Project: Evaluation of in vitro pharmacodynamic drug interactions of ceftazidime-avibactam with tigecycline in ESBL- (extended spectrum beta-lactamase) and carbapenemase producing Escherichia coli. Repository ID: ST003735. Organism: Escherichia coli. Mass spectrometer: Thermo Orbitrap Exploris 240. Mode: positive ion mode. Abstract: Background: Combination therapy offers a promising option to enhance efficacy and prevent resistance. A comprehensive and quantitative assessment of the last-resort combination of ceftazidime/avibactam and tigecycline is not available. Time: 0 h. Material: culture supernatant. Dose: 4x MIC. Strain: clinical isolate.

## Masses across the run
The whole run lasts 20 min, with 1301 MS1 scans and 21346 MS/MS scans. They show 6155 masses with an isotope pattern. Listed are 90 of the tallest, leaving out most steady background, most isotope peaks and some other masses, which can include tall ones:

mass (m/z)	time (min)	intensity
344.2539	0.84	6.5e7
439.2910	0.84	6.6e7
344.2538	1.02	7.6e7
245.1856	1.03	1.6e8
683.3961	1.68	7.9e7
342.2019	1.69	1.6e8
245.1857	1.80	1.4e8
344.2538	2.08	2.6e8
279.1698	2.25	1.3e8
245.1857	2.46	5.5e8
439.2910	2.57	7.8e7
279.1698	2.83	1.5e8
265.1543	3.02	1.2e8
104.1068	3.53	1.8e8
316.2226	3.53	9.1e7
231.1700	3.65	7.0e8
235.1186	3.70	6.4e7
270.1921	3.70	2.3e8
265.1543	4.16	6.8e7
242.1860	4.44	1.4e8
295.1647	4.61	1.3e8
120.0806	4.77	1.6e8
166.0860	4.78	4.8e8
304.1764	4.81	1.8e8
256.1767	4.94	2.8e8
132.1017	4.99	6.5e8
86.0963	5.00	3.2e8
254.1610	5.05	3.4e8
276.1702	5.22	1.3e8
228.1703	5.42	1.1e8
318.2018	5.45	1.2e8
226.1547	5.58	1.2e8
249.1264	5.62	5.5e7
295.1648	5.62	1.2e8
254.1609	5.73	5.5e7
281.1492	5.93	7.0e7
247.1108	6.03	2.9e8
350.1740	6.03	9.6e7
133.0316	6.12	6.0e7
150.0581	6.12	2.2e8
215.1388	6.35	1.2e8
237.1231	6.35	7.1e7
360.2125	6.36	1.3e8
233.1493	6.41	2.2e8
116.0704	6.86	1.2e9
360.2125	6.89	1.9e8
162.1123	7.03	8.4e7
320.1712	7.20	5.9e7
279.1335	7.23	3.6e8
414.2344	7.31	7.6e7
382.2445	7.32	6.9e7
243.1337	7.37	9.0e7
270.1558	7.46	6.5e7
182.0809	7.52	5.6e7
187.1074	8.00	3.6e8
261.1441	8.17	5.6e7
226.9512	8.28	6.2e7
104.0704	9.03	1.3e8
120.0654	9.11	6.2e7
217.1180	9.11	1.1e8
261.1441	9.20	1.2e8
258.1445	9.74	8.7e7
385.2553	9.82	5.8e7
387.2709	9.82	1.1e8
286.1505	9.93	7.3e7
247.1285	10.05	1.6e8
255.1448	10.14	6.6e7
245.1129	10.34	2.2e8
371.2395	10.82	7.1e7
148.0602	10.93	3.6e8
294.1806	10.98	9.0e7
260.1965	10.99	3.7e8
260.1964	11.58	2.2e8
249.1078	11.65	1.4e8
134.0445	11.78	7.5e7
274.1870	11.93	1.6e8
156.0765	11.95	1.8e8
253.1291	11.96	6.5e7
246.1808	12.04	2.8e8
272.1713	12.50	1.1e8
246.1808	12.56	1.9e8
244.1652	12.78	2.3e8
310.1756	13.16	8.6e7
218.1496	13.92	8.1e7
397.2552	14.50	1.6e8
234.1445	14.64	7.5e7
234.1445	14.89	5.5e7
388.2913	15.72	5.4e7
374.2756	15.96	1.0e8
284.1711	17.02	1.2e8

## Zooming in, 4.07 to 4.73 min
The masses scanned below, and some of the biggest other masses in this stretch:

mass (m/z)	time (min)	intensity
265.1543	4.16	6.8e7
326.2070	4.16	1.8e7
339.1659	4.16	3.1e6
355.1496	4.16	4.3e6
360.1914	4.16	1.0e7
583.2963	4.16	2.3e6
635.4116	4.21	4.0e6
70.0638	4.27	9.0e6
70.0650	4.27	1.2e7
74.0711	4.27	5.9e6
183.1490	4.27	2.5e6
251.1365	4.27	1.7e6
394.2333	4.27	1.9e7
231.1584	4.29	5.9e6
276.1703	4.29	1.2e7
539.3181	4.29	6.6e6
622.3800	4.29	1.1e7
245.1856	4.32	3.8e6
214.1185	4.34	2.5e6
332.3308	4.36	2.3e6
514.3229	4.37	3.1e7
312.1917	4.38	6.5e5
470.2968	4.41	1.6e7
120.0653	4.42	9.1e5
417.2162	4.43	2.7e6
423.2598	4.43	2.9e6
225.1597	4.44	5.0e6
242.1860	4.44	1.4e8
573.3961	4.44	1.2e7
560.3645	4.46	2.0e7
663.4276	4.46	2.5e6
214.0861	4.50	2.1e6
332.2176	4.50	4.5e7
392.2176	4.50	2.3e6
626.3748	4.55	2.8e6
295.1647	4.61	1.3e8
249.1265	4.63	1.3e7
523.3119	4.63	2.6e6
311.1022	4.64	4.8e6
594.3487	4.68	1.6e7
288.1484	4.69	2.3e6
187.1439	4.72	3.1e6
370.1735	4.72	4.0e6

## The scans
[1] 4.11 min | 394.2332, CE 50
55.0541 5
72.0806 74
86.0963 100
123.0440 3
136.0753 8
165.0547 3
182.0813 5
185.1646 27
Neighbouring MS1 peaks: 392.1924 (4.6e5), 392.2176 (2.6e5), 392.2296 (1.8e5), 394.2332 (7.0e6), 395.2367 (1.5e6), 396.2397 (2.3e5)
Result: Tentatively Leu-Val-Tyr, CC(C)CC(N)C(=O)NC(C(=O)NC(Cc1ccc(O)cc1)C(=O)O)C(C)C or a related isomer (C20H31N3O5, [M+H]+).
Fragment ions:
55.0541 = C4H7+
72.0806 = C4H10N+
86.0963 = C5H12N+
136.0753 = C8H10NO+
182.0813 = C9H12NO3+
185.1646 = C10H21N2O+
Ranked candidates for C20H31N3O5 [M+H]+:
Leu-Val-Tyr, CC(C)CC(N)C(=O)NC(C(=O)NC(Cc1ccc(O)cc1)C(=O)O)C(C)C: 41%
Ile-Val-Tyr, CCC(C)C(N)C(=O)NC(C(=O)NC(Cc1ccc(O)cc1)C(=O)O)C(C)C: 12%
not listed: 47%

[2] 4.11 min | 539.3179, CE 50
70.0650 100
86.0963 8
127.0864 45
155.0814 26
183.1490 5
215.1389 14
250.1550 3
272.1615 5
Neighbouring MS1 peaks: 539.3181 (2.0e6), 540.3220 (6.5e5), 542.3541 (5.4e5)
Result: Tentatively CCC(C)C(NC(=O)C1CCCN1C(=O)CN)C(=O)NCC(=O)N1CCCC1C(=O)NC(C(=O)O)C(C)C or a related isomer (C25H42N6O7, [M+H]+).
Fragment ions:
70.0650 = C4H8N+
86.0963 = C5H12N+
127.0864 = C6H11N2O+
155.0814 = C7H11N2O2+
183.1490 = C10H19N2O+
215.1389 = C10H19N2O3+
Ranked candidates for C25H42N6O7 [M+H]+:
CCC(C)C(NC(=O)C1CCCN1C(=O)CN)C(=O)NCC(=O)N1CCCC1C(=O)NC(C(=O)O)C(C)C: 24%
CC(C)CC(NC(=O)C1CCCN1C(=O)CN)C(=O)NCC(=O)N1CCCC1C(=O)NC(C(=O)O)C(C)C (in silico): 5%
not listed: 71%

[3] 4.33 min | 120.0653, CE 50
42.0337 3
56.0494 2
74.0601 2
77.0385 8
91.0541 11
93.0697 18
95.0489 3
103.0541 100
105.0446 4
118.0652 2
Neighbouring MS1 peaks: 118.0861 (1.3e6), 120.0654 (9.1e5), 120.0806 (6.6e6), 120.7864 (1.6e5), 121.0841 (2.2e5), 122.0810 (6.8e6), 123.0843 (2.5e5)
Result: Composition C4H10NO3+; not identified further. The spectrum may be mixed.

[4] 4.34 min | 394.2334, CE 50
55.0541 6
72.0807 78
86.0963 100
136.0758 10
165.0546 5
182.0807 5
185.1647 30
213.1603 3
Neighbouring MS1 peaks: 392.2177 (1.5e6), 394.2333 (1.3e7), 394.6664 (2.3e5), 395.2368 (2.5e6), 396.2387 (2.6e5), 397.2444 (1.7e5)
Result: Tentatively Leu-Val-Tyr, CC(C)CC(N)C(=O)NC(C(=O)NC(Cc1ccc(O)cc1)C(=O)O)C(C)C or a related isomer (C20H31N3O5, [M+H]+).
Fragment ions:
55.0541 = C4H7+
72.0807 = C4H10N+
86.0963 = C5H12N+
136.0758 = C8H10NO+
165.0546 = C9H9O3+
182.0807 = C9H12NO3+
185.1647 = C10H21N2O+
Ranked candidates for C20H31N3O5 [M+H]+:
Leu-Val-Tyr, CC(C)CC(N)C(=O)NC(C(=O)NC(Cc1ccc(O)cc1)C(=O)O)C(C)C: 41%
Ile-Val-Tyr, CCC(C)C(N)C(=O)NC(C(=O)NC(Cc1ccc(O)cc1)C(=O)O)C(C)C: 12%
not listed: 47%

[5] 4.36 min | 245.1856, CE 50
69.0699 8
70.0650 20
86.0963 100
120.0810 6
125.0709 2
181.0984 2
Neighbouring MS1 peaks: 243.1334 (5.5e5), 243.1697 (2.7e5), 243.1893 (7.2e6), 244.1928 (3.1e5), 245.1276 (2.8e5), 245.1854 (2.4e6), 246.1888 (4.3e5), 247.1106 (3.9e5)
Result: Tentatively H-Leu-Ile-OH, CCC(C)C(NC(=O)C(N)CC(C)C)C(=O)O or a related isomer (C12H24N2O3, [M+H]+).
Fragment ions:
69.0699 = C5H9+ (loss of C7H16N2O3)
70.0650 = C4H8N+ (loss of C8H17NO3)
86.0963 = C5H12N+ (loss of C7H13NO3)
120.0810 = C8H10N+

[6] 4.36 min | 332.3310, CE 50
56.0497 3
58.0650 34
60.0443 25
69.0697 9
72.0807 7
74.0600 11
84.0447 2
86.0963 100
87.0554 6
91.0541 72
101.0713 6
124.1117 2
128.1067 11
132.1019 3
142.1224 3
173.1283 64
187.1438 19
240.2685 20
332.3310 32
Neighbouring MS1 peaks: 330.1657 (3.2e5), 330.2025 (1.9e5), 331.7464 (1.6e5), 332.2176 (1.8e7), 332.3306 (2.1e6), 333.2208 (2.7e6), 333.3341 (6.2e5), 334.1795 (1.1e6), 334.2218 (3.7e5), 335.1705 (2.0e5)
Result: Likely Benzyl-dimethyl-tetradecylammonium, CCCCCCCCCCCCCC[N+](C)(C)Cc1ccccc1 or a close isomer (C23H42N, [M]+). The spectrum may be mixed.
Fragment ions:
58.0650 = C3H8N+
69.0697 = C5H9+
72.0807 = C4H10N+
86.0963 = C5H12N+
91.0541 = C7H7+
240.2685 = C16H34N+ (loss of C7H8)
332.3310 = precursor

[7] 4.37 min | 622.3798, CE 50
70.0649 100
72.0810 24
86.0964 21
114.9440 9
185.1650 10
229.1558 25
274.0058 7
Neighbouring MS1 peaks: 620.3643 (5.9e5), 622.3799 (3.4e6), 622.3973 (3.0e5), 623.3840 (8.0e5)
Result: Fragments with one fitting formula: 86.0964 C5H12N+, 72.0810 C4H10N+, 70.0649 C4H8N+. Possible markers: 86.0964 (leucine or isoleucine immonium), 70.0649 (proline immonium). Formula: undetermined. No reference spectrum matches.

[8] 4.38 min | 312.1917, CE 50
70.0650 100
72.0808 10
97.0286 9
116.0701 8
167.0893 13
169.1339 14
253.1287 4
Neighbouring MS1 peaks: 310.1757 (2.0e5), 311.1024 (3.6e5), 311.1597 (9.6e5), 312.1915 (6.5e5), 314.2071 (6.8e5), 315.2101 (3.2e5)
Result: Tentatively Pro-Val-Pro, CC(C)C(NC(=O)C1CCCN1)C(=O)N1CCCC1C(=O)O or a related isomer (C15H25N3O4, [M+H]+).
Fragment ions:
70.0650 = C4H8N+
72.0808 = C4H10N+
97.0286 = C5H5O2+
116.0701 = C5H10NO2+ (loss of C10H16N2O2)
169.1339 = C9H17N2O+ (loss of C6H9NO3)

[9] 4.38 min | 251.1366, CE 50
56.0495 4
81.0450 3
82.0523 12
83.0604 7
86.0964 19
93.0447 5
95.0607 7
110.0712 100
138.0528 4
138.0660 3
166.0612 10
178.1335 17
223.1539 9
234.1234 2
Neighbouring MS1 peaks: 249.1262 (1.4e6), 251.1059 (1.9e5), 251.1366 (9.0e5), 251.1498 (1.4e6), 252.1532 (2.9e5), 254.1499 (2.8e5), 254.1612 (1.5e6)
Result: Ion formula probably C11H20N2NaO3+. This ion alone may not settle the call. The spectrum may be mixed.

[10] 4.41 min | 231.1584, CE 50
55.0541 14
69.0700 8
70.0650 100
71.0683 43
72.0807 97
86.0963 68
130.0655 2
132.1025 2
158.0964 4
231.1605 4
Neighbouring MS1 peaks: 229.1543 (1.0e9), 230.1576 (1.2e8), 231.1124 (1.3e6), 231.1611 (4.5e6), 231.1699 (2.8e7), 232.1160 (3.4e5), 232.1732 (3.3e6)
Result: Fragments with one fitting formula: 86.0963 C5H12N+, 72.0807 C4H10N+, 70.0650 C4H8N+, 69.0700 C5H9+, 55.0541 C4H7+. Possible markers: 86.0963 (leucine or isoleucine immonium), 70.0650 (proline immonium). Formula: undetermined. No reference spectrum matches. The spectrum may be mixed.

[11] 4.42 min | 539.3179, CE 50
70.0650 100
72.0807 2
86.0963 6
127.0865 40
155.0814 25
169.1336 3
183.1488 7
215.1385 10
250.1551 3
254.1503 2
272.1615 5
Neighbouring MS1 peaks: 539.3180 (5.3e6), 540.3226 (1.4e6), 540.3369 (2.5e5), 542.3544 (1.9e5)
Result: Tentatively CCC(C)C(NC(=O)C1CCCN1C(=O)CN)C(=O)NCC(=O)N1CCCC1C(=O)NC(C(=O)O)C(C)C or a related isomer (C25H42N6O7, [M+H]+). Class: Polypeptides.
Fragment ions:
70.0650 = C4H8N+
86.0963 = C5H12N+
127.0865 = C6H11N2O+
155.0814 = C7H11N2O2+
183.1488 = C10H19N2O+
215.1385 = C10H19N2O3+
Ranked candidates for C25H42N6O7 [M+H]+:
CCC(C)C(NC(=O)C1CCCN1C(=O)CN)C(=O)NCC(=O)N1CCCC1C(=O)NC(C(=O)O)C(C)C: 24%
CC(C)CC(NC(=O)C1CCCN1C(=O)CN)C(=O)NCC(=O)N1CCCC1C(=O)NC(C(=O)O)C(C)C (in silico): 5%
not listed: 71%

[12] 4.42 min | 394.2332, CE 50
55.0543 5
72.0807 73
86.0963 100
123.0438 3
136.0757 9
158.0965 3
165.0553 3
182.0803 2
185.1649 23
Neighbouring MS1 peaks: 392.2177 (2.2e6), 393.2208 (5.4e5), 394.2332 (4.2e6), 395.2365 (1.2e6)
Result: Tentatively Leu-Val-Tyr, CC(C)CC(N)C(=O)NC(C(=O)NC(Cc1ccc(O)cc1)C(=O)O)C(C)C or a related isomer (C20H31N3O5, [M+H]+).
Fragment ions:
55.0543 = C4H7+
72.0807 = C4H10N+
86.0963 = C5H12N+
136.0757 = C8H10NO+
185.1649 = C10H21N2O+
Ranked candidates for C20H31N3O5 [M+H]+:
Leu-Val-Tyr, CC(C)CC(N)C(=O)NC(C(=O)NC(Cc1ccc(O)cc1)C(=O)O)C(C)C: 41%
Ile-Val-Tyr, CCC(C)C(N)C(=O)NC(C(=O)NC(Cc1ccc(O)cc1)C(=O)O)C(C)C: 12%
not listed: 47%

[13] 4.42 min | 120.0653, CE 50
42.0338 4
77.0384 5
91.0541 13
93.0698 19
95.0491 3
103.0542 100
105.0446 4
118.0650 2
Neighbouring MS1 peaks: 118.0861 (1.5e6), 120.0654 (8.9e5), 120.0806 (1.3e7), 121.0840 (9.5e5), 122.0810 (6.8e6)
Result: Composition C4H10NO3+; not identified further. This scan alone may not settle the call. The spectrum may be mixed.

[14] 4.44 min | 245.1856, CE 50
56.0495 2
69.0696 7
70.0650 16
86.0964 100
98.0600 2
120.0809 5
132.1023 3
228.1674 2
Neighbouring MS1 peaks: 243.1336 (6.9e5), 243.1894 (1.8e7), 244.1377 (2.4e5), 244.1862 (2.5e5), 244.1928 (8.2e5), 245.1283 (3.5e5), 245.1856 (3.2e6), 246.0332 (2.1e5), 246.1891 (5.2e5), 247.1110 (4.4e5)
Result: Tentatively H-Leu-Ile-OH, CCC(C)C(NC(=O)C(N)CC(C)C)C(=O)O or a related isomer (C12H24N2O3, [M+H]+).
Fragment ions:
69.0696 = C5H9+ (loss of C7H16N2O3)
70.0650 = C4H8N+ (loss of C8H17NO3)
86.0964 = C5H12N+ (loss of C7H13NO3)
120.0809 = C8H10N+

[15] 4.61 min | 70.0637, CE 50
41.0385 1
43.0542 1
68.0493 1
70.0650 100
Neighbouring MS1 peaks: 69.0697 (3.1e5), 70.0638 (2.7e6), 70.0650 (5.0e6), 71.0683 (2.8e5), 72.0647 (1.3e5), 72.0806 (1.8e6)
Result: Ion formula probably C4H8N+.
Fragment ions:
41.0385 = C3H5+ (loss of CH3N)
43.0542 = C3H7+ (loss of HCN)
70.0650 = precursor

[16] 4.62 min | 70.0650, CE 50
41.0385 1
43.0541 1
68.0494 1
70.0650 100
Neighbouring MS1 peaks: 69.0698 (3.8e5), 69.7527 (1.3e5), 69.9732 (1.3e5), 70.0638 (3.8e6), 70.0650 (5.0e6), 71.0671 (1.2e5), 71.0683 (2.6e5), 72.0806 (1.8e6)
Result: Composition C4H8N+; not identified further.
Fragment ions:
41.0385 = C3H5+ (loss of CH3N)
43.0541 = C3H7+ (loss of HCN)
70.0650 = precursor

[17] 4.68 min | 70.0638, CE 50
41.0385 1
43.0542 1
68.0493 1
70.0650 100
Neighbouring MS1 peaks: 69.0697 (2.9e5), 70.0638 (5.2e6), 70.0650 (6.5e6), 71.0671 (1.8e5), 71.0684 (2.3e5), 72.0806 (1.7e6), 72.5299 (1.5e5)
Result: Ion formula probably C4H8N+.
Fragment ions:
41.0385 = C3H5+ (loss of CH3N)
43.0542 = C3H7+ (loss of HCN)
70.0650 = precursor

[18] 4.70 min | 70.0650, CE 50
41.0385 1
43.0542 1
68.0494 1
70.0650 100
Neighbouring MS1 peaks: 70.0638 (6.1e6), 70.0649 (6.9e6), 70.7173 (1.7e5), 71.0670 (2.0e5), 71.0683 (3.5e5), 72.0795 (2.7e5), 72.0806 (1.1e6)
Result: Composition C4H8N+; not identified further.
Fragment ions:
41.0385 = C3H5+ (loss of CH3N)
43.0542 = C3H7+ (loss of HCN)
70.0650 = precursor

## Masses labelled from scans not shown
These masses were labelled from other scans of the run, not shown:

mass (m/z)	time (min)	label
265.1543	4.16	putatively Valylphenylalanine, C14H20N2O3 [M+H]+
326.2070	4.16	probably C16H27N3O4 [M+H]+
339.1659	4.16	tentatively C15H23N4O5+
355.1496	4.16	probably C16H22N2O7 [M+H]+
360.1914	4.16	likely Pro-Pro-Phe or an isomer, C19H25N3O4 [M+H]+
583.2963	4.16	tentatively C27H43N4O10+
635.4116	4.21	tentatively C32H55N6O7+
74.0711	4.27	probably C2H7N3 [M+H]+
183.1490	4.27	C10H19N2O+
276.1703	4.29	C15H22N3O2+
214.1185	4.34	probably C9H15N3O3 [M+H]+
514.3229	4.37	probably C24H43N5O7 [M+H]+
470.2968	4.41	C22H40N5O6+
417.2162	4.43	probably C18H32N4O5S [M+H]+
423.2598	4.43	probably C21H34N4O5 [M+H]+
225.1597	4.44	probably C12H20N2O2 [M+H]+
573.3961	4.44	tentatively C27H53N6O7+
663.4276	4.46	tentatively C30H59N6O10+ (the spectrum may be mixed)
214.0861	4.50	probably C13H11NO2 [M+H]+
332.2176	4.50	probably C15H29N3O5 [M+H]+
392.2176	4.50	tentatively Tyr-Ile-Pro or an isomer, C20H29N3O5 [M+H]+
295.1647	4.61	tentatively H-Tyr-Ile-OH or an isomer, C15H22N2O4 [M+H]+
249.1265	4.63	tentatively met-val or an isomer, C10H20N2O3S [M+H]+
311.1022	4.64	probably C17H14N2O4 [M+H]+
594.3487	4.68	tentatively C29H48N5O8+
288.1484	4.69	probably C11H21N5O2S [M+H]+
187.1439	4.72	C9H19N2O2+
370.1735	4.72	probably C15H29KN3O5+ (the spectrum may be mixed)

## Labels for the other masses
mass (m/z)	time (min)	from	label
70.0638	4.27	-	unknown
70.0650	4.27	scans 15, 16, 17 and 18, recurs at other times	tentatively C4H8N+ (perhaps background, or a peak's tail)
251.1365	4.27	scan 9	tentatively C11H20N2NaO3+ (the spectrum may be mixed)
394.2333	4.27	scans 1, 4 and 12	tentatively Leu-Val-Tyr or an isomer, C20H31N3O5 [M+H]+
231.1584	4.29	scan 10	unknown
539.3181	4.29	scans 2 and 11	tentatively CCC(C)C(NC(=O)C1CCCN1C(=O)CN)C(=O)NCC(=O)N1CCCC1C(=O)NC(C(=O)O)C(C)C or an isomer, C25H42N6O7 [M+H]+
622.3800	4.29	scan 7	unknown
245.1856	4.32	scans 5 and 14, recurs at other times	tentatively H-Leu-Ile-OH or an isomer, C12H24N2O3 [M+H]+ (perhaps background, or a peak's tail)
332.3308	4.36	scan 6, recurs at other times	likely Benzyl-dimethyl-tetradecylammonium or an isomer, C23H42N [M]+ (the spectrum may be mixed), usually a lab contaminant (perhaps background, or a peak's tail)
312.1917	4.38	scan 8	tentatively Pro-Val-Pro or an isomer, C15H25N3O4 [M+H]+
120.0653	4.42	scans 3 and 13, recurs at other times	probably C4H10NO3+ (the spectrum may be mixed) (perhaps background, or a peak's tail)
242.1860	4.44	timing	probably [M+NH4]+ of the molecule that gives 225.1597 (C12H20N2O2)
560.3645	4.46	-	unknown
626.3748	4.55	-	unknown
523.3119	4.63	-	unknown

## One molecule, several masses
- At 4.44 min, 2 masses probably come from one molecule, C12H20N2O2: 225.1597 [M+H]+ and 242.1860 [M+NH4]+.